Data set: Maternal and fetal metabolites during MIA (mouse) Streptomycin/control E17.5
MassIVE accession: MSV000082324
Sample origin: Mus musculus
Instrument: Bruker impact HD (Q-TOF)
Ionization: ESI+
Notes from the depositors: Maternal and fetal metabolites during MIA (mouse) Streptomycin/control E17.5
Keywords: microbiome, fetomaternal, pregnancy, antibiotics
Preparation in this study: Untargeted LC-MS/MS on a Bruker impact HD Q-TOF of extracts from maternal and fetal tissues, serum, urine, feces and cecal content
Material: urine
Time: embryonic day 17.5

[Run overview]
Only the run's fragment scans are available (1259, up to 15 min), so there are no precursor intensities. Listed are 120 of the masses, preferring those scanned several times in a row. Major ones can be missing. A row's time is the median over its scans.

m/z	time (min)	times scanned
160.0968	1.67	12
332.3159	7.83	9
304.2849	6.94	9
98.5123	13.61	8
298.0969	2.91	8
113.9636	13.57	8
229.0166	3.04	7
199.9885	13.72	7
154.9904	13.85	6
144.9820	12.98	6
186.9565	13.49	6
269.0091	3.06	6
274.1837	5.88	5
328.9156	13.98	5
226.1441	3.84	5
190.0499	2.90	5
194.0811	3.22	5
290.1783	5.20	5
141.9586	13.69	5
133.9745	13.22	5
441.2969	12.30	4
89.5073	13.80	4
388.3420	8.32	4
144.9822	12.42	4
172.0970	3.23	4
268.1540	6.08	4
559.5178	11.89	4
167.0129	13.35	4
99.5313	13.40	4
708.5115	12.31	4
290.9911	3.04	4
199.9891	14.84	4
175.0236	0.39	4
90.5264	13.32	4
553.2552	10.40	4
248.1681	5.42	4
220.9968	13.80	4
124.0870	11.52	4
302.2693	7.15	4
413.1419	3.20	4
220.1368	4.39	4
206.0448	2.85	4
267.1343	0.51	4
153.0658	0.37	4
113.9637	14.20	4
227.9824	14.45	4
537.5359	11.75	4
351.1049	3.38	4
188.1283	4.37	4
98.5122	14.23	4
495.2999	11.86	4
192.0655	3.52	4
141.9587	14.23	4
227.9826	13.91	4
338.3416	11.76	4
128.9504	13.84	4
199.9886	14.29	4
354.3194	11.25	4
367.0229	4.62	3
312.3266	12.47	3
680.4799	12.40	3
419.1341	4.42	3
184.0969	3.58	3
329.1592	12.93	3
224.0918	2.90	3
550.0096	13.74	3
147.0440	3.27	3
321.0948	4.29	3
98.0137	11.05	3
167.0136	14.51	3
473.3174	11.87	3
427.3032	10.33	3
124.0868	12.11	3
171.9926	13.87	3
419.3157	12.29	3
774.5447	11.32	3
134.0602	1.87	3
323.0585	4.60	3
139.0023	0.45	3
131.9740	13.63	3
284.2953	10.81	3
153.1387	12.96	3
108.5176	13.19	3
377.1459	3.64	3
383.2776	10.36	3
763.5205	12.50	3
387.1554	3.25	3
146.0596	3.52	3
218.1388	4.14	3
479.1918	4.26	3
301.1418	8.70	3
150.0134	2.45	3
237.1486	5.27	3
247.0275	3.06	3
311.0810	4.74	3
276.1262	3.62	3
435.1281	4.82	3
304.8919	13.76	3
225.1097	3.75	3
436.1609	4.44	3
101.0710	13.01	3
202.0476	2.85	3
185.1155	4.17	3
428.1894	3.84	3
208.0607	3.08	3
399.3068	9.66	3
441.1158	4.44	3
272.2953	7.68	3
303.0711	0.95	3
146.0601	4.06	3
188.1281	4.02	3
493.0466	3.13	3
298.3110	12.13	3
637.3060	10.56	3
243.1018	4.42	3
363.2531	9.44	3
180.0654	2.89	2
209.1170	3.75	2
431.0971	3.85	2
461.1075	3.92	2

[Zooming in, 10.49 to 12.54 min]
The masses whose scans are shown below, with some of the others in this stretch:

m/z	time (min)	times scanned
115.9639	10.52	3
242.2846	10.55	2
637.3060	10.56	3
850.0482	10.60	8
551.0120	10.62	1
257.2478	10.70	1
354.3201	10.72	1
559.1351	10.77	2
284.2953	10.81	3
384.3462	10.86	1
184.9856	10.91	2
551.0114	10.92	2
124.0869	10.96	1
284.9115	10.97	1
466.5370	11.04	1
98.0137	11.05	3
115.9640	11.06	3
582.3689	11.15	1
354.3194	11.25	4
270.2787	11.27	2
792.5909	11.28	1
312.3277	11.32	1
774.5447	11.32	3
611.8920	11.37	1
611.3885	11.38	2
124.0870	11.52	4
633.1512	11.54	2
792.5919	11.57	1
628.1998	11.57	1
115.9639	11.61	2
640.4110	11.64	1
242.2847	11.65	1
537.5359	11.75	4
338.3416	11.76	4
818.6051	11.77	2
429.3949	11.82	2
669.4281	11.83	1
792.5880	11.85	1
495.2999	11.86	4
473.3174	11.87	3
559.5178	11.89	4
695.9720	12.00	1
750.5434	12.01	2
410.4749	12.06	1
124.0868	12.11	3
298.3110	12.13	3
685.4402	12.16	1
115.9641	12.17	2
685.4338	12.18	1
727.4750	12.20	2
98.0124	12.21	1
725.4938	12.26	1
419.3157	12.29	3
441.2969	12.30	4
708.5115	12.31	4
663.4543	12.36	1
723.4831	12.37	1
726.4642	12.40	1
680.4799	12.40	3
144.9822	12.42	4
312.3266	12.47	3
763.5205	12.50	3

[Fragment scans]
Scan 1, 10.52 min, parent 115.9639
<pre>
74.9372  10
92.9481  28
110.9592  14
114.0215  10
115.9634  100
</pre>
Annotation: Reads as inorganic or metal-containing ion.

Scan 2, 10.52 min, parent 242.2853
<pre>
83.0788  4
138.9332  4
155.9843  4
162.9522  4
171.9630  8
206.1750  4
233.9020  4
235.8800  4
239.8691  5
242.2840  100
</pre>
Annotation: Tentative composition C16H36N+.

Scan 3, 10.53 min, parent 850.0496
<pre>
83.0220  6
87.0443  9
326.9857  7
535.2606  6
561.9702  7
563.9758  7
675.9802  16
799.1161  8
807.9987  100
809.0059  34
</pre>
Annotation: Neutral losses: C3H6 to 807.9987.

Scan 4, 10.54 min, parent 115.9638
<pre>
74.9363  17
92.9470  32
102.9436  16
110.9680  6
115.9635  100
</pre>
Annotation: Reads as inorganic or metal-containing ion. A better scan would help confirm this.

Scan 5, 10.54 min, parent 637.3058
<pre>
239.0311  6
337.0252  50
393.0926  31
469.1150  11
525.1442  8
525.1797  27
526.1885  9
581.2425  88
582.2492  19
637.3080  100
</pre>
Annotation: Tentative composition C33H51O8P2+.
Ranked candidates for C33H50O8P2 [M+H]+:
CC(C)(C)c1ccc(OP2(=O)OCC3(CO2)COP(=O)(Oc2ccc(C(C)(C)C)cc2C(C)(C)C)OC3)c(C(C)(C)C)c1 (29%)
something else (71%)
Peak assignments:
469.1150 C21H27O8P2+
525.1797 C25H35O8P2+
581.2425 C29H43O8P2+ (C4H8 lost)
637.3080 C33H51O8P2+ (precursor)

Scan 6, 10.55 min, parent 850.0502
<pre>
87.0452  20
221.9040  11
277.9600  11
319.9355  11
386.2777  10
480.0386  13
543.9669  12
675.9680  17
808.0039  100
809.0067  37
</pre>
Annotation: Neutral losses: C3H6 to 808.0039.

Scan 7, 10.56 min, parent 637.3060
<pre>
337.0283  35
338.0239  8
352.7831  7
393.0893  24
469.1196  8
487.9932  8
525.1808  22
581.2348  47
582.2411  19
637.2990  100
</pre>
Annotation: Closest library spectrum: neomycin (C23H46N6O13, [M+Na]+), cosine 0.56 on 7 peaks; too weak to name it.

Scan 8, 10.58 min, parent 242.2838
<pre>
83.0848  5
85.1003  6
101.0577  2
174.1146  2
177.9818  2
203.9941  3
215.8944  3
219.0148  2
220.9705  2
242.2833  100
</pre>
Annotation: Composition C16H36N+; not identified further.

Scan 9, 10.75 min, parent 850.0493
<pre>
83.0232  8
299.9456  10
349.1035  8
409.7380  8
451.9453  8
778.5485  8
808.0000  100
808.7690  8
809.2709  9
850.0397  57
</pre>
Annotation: Neutral losses: C3H6 to 808.0000.

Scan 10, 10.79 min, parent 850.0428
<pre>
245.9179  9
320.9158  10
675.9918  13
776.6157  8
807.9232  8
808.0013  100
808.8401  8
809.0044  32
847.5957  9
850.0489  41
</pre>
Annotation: Neutral losses: C3H6 to 808.0013.

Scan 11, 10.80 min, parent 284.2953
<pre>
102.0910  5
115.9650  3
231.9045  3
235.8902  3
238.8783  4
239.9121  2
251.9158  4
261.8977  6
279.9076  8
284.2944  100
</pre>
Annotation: Tentative composition C18H38NO+.

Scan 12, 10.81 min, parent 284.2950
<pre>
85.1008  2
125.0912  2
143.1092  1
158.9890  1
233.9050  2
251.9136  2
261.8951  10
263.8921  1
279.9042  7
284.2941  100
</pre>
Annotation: Tentative composition C18H38NO+.

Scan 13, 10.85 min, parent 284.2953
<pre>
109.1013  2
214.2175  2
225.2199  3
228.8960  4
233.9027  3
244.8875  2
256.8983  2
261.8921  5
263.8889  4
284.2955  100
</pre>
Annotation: Tentative composition C18H38NO+.

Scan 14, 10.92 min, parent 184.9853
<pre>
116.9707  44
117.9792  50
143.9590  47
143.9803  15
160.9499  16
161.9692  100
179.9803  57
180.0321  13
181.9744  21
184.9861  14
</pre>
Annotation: Reads as inorganic or metal-containing ion.

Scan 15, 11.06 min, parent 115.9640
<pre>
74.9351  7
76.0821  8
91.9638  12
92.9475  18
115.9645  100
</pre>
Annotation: Reads as inorganic or metal-containing ion. A better scan would help confirm this.

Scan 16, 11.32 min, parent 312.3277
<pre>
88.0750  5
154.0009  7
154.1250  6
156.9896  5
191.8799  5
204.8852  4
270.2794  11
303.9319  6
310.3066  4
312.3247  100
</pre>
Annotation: Composition C20H42NO+; not identified further. A better scan would help confirm this.

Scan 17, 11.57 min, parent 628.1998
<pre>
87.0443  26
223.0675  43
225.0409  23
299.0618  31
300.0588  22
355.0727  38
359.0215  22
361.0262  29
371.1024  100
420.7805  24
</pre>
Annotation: Reads as siloxane background ion. A better scan would help confirm this.

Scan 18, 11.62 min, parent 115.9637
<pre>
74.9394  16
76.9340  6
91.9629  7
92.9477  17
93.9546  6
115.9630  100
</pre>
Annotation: Reads as inorganic or metal-containing ion. A better scan would help confirm this.

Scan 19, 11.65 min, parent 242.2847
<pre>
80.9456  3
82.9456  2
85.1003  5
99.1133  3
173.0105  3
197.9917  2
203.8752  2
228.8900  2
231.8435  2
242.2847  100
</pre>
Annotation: Composition C16H36N+; not identified further.

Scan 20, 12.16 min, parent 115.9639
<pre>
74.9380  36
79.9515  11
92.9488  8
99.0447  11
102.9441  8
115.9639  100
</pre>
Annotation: Reads as inorganic or metal-containing ion. A better scan would help confirm this.

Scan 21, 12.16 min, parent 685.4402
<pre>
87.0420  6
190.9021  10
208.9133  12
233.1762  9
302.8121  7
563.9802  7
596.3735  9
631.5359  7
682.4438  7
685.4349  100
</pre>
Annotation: Tentative composition C42H63NaO4P+. This ion alone may not settle the call.

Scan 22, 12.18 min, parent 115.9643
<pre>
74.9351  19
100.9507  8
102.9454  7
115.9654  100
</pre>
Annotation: Reads as inorganic or metal-containing ion. A better scan would help confirm this.

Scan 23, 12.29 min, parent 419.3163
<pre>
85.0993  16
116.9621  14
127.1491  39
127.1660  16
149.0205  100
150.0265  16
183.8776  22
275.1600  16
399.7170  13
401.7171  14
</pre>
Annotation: Tentative composition C26H43O4+. Some main peaks are unassigned, so the spectrum may be mixed.

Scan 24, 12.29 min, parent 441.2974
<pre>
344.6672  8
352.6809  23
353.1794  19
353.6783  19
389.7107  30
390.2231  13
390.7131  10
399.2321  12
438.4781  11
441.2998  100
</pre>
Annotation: Composition C26H42NaO4+; not identified further. This ion alone may not settle the call. Some main peaks are unassigned, so the spectrum may be mixed.

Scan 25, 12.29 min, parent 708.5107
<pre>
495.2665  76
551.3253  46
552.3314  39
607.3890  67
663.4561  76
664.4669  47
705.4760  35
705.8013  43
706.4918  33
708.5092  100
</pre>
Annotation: Neutral losses: C2H7N to 663.4561.

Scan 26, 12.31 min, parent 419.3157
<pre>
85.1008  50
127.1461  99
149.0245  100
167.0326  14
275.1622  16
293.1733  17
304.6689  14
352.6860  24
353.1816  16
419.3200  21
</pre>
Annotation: Likely formula C26H42O4 ([M+H]+, ion C26H43O4+). Some main peaks are unassigned, so the spectrum may be mixed.

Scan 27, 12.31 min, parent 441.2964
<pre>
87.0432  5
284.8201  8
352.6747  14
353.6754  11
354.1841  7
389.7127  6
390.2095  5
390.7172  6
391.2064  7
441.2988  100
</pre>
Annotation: Comes out with scan 26, and the two masses fit one molecule, C26H42O4, as [M+H]+ there and [M+Na]+ here. The ion is then C26H42NaO4+.

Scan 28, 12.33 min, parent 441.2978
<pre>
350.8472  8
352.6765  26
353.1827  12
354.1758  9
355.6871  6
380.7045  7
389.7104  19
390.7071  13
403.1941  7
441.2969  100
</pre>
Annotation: Appears at about the same time as scan 26, and the two masses fit one molecule, C26H42O4, as [M+H]+ there and [M+Na]+ here. The ion is then C26H42NaO4+.

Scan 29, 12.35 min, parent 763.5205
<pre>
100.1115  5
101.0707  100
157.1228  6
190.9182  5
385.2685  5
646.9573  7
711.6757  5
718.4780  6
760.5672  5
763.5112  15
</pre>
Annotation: Unassigned.

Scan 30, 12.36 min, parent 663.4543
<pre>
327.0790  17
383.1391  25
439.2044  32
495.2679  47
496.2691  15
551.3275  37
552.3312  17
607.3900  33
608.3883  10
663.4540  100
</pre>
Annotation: C42H63O4P, seen as [M+H]+. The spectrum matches Tris(2,4-di-tert-butylphenyl)phosphate, CC(C)(C)c1ccc(OP(=O)(Oc2ccc(C(C)(C)C)cc2C(C)(C)C)Oc2ccc(C(C)(C)C)cc2C(C)(C)C)c(C(C)(C)C)c1 (MSI level 2).
Peak assignments:
383.1391 C22H24O4P+
439.2044 C26H32O4P+
495.2679 C30H40O4P+
551.3275 C34H48O4P+
607.3900 C38H56O4P+ (C4H8 lost)
663.4540 C42H64O4P+ (precursor)

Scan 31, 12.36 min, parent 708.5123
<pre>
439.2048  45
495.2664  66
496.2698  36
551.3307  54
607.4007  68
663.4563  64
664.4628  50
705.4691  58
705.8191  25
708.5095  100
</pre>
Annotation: Neutral losses: C2H7N to 663.4563.

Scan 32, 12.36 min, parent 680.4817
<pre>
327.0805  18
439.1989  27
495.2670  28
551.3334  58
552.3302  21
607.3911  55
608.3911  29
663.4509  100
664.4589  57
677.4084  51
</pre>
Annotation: Comes out with scan 30, and together they fit one molecule, C42H63O4P, as [M+H]+ there and [M+NH4]+ here. That would make the ion C42H67NO4P+.
Peak assignments:
495.2670 C30H40O4P+
551.3334 C34H48O4P+
607.3911 C38H56O4P+ (C4H11N lost)
608.3911 C37H55NO4P+ (C5H12 lost)
663.4509 C42H64O4P+ (NH3 lost)

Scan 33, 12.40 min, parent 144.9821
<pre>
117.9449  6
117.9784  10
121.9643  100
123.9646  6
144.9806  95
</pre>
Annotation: Reads as inorganic or metal-containing ion. A better scan would help confirm this.

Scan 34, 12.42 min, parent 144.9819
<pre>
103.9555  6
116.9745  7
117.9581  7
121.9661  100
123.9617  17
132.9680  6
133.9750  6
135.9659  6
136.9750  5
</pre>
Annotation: Reads as inorganic or metal-containing ion.

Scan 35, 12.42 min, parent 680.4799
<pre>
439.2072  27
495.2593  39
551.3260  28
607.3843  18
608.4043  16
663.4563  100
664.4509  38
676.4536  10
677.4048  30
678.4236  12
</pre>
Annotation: Comes out with scan 30, and the two masses fit one molecule, C42H63O4P, as [M+H]+ there and [M+NH4]+ here. The ion is then C42H67NO4P+.
Peak assignments:
439.2072 C26H32O4P+
551.3260 C34H48O4P+
663.4563 C42H64O4P+ (NH3 lost)
664.4509 C41H63NO4P+ (CH4 lost)

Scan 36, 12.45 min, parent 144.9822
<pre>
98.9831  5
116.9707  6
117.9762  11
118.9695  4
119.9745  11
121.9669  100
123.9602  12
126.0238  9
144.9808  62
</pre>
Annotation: Reads as inorganic or metal-containing ion.

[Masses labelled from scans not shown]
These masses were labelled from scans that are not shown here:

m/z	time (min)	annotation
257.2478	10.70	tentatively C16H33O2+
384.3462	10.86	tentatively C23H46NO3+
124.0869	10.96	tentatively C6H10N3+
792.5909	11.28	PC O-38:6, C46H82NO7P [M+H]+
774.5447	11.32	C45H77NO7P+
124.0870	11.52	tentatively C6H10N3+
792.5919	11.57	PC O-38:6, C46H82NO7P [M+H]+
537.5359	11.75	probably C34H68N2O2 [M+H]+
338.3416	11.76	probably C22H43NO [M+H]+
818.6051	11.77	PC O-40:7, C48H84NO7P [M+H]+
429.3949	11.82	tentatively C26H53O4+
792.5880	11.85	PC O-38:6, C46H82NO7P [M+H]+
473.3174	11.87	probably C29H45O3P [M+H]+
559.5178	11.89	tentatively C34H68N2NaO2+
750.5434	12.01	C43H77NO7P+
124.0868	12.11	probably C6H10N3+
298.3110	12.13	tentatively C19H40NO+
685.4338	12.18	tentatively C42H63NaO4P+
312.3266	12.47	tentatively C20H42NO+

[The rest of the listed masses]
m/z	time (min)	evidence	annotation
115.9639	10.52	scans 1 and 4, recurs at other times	probably an inorganic or metal-containing ion (perhaps background, or a peak's tail)
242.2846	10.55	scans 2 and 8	tentatively C16H36N+
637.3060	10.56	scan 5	tentatively C33H51O8P2+
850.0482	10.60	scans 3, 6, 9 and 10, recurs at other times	unassigned (perhaps background, or a peak's tail)
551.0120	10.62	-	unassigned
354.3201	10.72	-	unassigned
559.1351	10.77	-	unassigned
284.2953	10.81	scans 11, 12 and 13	tentatively C18H38NO+
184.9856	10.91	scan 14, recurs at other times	probably an inorganic or metal-containing ion (perhaps background, or a peak's tail)
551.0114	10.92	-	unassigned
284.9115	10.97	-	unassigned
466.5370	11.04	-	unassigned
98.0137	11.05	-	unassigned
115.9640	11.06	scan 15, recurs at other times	probably an inorganic or metal-containing ion (perhaps background, or a peak's tail)
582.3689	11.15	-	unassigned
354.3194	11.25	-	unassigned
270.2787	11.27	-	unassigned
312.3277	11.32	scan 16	probably C20H42NO+
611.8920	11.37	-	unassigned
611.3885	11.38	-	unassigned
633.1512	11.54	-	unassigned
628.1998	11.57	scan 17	probably a siloxane background ion
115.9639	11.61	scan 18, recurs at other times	probably an inorganic or metal-containing ion (perhaps background, or a peak's tail)
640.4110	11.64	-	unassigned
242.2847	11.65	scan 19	probably C16H36N+
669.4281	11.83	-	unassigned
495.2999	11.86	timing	probably [M+Na]+ of the molecule that gives 473.3174 (C29H45O3P)
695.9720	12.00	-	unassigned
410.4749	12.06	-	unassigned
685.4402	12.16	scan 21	tentatively C42H63NaO4P+
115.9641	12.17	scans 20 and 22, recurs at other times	probably an inorganic or metal-containing ion (perhaps background, or a peak's tail)
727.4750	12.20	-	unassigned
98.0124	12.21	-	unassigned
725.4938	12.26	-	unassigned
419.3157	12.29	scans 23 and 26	probably C26H42O4 [M+H]+ (the spectrum may be mixed)
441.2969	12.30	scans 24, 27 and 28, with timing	probably [M+Na]+ of the molecule that gives 419.3157 (C26H42O4)
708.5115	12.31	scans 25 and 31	unassigned
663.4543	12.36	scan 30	putatively Tris(2,4-di-tert-butylphenyl)phosphate, C42H63O4P [M+H]+, usually a lab contaminant
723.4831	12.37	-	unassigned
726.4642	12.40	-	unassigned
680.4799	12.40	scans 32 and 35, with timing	probably [M+NH4]+ of the molecule that gives 663.4543 (putatively Tris(2,4-di-tert-butylphenyl)phosphate), usually a lab contaminant
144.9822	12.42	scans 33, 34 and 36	probably an inorganic or metal-containing ion
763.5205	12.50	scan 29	unassigned

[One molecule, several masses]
- At 11.87 min, 2 masses probably come from one molecule, C29H45O3P: 473.3174 [M+H]+ and 495.2999 [M+Na]+.
- At 12.29 min, 2 masses probably come from one molecule, C26H42O4: 419.3157 [M+H]+ and 441.2969 [M+Na]+.
- At 12.36 min, 2 masses probably come from one molecule, putatively Tris(2,4-di-tert-butylphenyl)phosphate (C42H63O4P), usually a lab contaminant: 663.4543 [M+H]+ and 680.4799 [M+NH4]+.